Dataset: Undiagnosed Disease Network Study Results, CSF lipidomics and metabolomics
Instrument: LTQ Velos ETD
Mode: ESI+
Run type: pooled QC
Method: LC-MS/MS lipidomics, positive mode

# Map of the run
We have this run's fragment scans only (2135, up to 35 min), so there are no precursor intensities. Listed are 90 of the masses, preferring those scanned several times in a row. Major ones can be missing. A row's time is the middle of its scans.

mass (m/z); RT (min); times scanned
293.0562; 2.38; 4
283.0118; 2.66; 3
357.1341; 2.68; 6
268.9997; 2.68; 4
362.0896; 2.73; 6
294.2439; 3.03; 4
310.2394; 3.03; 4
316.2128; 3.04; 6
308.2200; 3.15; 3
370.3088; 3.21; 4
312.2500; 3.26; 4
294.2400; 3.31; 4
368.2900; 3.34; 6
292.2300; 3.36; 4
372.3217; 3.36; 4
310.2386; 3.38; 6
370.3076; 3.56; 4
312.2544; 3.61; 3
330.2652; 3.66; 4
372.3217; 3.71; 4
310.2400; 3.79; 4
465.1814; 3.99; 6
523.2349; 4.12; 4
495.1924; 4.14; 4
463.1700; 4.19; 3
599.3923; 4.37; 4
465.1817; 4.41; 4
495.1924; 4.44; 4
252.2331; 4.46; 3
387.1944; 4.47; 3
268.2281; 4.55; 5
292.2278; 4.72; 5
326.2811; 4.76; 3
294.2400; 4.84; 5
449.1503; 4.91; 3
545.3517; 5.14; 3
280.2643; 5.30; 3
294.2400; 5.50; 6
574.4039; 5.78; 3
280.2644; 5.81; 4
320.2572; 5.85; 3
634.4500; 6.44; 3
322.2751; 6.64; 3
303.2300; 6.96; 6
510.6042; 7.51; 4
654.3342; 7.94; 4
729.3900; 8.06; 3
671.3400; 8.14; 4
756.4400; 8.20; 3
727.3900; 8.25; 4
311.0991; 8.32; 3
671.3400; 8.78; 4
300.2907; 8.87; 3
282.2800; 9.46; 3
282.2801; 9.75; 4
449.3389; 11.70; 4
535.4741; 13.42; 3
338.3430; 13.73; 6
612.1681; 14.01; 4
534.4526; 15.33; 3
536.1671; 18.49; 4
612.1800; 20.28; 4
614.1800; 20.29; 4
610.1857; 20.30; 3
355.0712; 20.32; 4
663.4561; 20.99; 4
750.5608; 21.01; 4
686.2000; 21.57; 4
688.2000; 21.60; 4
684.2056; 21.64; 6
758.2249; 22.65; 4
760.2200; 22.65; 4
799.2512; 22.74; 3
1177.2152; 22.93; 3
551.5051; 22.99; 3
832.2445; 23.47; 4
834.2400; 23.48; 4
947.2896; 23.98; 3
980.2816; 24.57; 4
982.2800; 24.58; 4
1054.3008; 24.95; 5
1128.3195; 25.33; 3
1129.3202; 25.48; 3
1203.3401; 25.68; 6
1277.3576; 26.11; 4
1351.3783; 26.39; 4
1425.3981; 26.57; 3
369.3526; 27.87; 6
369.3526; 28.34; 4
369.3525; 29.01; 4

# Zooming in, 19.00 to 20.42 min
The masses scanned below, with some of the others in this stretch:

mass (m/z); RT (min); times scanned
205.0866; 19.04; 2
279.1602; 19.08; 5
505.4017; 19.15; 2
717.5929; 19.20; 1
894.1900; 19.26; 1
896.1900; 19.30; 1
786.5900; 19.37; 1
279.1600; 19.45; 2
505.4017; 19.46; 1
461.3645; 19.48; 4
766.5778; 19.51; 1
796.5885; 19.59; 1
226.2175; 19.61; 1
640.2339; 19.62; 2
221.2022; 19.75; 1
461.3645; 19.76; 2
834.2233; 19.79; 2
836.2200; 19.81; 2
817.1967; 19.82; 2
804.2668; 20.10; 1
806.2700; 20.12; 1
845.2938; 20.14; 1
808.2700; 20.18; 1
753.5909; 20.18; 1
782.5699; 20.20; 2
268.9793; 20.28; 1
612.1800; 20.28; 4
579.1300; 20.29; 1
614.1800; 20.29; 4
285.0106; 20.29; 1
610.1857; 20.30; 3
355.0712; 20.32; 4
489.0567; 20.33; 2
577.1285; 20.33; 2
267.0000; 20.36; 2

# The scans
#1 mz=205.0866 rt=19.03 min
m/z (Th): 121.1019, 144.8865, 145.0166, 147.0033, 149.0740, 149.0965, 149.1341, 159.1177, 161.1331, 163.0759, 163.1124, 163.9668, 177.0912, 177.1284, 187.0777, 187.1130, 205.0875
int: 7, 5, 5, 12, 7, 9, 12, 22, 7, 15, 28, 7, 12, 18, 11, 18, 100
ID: Tentative composition C12H13O3+. This scan alone may not settle the call.

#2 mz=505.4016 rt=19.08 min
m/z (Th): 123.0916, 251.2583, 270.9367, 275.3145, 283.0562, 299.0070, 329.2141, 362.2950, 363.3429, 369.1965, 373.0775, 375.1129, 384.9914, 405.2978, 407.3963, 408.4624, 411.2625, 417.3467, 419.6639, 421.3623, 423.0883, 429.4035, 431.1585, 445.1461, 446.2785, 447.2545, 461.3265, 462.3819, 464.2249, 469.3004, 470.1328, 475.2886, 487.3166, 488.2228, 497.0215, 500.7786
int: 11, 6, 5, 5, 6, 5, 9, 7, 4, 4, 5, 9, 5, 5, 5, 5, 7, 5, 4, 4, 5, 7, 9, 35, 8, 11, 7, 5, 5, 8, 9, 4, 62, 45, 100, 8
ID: Tentative composition C30H53N2O4+. This scan alone may not settle the call.

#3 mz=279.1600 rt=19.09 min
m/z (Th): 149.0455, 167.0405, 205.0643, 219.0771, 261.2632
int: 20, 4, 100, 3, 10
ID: Ion formula C16H23O4+; adduct and structure open. This scan alone may not settle the call. Some main peaks are unassigned, so the spectrum may be mixed.

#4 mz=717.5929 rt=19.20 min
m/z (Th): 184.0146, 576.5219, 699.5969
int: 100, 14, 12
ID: Ion C40H82N2O6P+, likely [M+H]+ of C40H81N2O6P; structure open. This scan alone may not settle the call. Estimated probability 0.73.
Annotated peaks:
  m/z 184.0146 C7H7NO3P+

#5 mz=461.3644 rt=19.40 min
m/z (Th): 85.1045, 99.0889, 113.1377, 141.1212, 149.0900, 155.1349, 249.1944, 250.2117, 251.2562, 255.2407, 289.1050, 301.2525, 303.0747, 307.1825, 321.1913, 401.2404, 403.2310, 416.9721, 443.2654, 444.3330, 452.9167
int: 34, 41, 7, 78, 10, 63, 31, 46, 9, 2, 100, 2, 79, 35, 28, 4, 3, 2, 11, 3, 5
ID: Tentative composition C29H49O4+. This scan alone may not settle the call. Some main peaks are unassigned, so the spectrum may be mixed.

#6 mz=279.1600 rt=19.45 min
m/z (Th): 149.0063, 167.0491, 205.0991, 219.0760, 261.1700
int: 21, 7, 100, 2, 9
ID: Tentative composition C16H23O4+. This scan alone may not settle the call. Some main peaks are unassigned, so the spectrum may be mixed.

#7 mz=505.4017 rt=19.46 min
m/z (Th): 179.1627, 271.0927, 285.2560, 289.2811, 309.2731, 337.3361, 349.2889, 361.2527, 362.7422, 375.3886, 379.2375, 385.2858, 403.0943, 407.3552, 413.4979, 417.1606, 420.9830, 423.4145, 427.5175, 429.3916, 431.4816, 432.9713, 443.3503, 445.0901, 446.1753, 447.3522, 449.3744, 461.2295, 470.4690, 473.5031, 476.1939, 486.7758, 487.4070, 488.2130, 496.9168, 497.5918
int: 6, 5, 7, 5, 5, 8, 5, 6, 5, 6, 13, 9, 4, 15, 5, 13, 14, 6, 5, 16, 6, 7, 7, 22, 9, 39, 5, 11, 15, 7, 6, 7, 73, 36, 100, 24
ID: Tentative composition C30H53N2O4+. This scan alone may not settle the call.

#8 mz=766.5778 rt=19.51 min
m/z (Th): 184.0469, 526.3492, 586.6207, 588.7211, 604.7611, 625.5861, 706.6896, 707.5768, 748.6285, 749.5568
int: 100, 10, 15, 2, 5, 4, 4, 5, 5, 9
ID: Tentative composition C44H81NO7P+. This scan alone may not settle the call.

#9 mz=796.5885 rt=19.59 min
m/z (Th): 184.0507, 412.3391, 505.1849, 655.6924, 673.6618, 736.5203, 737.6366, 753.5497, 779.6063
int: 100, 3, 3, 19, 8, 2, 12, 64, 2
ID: Ion formula C45H83NO8P+; adduct and structure open. This scan alone may not settle the call. Estimated probability 0.96.
Annotated peaks:
  m/z 753.5497 C43H78O8P+

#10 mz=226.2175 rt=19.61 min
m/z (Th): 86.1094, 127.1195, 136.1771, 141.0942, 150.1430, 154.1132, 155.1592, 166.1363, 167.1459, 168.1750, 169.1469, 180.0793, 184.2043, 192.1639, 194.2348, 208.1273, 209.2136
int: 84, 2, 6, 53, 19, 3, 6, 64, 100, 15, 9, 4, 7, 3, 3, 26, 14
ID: Tentative composition C14H28NO+. This scan alone may not settle the call.

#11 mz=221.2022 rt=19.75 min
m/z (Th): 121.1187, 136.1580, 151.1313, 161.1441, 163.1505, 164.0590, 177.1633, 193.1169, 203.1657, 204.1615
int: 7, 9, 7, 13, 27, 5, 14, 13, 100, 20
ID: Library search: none. Candidate ion formulas, none certain: C14H25N2+, score 0.38.

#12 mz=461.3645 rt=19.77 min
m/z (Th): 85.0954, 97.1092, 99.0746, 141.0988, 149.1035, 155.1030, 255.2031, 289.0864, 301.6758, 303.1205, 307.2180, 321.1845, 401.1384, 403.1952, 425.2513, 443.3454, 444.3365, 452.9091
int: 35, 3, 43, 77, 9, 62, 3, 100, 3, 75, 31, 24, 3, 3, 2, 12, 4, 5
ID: Ion formula C29H49O4+; adduct and structure open. This scan alone may not settle the call. Some main peaks are unassigned, so the spectrum may be mixed.

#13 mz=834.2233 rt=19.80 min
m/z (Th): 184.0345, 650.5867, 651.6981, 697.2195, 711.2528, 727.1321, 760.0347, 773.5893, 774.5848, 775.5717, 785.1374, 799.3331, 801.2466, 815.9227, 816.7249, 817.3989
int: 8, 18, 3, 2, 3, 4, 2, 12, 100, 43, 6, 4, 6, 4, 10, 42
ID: Reads as siloxane background ion. This scan alone may not settle the call. Estimated probability 0.90.

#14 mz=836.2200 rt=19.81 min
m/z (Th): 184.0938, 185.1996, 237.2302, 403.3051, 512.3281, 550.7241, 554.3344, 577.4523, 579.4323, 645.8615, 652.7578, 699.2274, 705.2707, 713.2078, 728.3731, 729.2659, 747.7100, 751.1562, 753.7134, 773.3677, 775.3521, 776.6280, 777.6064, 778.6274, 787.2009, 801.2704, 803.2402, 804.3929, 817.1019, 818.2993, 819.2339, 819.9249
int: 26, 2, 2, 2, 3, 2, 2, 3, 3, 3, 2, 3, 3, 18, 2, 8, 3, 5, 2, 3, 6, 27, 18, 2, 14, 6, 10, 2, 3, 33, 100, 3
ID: Reads as siloxane background ion. This scan alone may not settle the call. Estimated probability 0.91.

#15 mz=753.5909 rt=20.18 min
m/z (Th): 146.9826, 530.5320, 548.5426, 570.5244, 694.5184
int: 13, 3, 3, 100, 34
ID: Probably SM 36:1;O2, C41H83N2O6P, as [M+Na]+. Estimated probability 0.87.
Annotated peaks:
  m/z 694.5184 C38H74NNaO6P+
  m/z 146.9826 C2H5NaO4P+

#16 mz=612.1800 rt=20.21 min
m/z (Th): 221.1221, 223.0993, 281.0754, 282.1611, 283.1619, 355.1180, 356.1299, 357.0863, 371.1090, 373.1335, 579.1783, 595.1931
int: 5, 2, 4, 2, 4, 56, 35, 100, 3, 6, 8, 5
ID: Reads as siloxane background ion. This scan alone may not settle the call. Estimated probability 0.87.

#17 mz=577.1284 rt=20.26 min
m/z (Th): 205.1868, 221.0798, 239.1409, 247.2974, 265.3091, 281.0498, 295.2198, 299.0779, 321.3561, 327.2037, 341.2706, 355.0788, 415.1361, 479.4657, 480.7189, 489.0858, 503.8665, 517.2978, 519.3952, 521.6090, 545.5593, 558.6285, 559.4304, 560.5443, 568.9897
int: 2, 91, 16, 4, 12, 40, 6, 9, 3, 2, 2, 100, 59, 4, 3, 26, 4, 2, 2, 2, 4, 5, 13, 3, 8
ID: Reads as siloxane background ion. This scan alone may not settle the call. Estimated probability 0.88.

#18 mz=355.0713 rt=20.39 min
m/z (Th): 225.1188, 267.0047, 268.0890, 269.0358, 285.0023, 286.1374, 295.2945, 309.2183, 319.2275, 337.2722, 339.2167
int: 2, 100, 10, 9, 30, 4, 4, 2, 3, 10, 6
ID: Reads as siloxane background ion. This scan alone may not settle the call. Estimated probability 0.93.

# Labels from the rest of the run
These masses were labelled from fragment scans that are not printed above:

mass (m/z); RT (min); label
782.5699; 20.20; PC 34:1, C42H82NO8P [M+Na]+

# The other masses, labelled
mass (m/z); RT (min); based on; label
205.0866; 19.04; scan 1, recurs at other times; tentatively C12H13O3+ (perhaps background, or a peak's tail)
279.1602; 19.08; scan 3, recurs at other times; probably C16H23O4+ (the spectrum may be mixed) (perhaps background, or a peak's tail)
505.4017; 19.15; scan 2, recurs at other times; tentatively C30H53N2O4+ (perhaps background, or a peak's tail)
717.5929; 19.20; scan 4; probably C40H81N2O6P [M+H]+
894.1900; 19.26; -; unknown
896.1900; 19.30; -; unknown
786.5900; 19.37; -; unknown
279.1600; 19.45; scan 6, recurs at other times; tentatively C16H23O4+ (the spectrum may be mixed) (perhaps background, or a peak's tail)
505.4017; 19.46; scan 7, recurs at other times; tentatively C30H53N2O4+ (perhaps background, or a peak's tail)
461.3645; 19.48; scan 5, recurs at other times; tentatively C29H49O4+ (the spectrum may be mixed) (perhaps background, or a peak's tail)
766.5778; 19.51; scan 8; tentatively C44H81NO7P+
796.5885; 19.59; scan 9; probably C45H83NO8P+
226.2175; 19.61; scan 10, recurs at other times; tentatively C14H28NO+ (perhaps background, or a peak's tail)
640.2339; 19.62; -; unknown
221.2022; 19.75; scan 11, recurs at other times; unknown (perhaps background, or a peak's tail)
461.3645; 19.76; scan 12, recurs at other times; probably C29H49O4+ (the spectrum may be mixed) (perhaps background, or a peak's tail)
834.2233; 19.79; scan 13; probably a siloxane background ion
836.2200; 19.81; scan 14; probably a siloxane background ion
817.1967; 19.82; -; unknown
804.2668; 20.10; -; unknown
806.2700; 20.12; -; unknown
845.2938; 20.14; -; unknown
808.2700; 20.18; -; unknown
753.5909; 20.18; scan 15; likely SM 36:1;O2, C41H83N2O6P [M+Na]+
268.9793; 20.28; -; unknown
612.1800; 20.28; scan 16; probably a siloxane background ion
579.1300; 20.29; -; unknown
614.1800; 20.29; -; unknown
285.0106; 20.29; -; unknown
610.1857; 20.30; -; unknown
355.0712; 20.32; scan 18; probably a siloxane background ion
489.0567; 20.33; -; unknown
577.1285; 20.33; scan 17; probably a siloxane background ion
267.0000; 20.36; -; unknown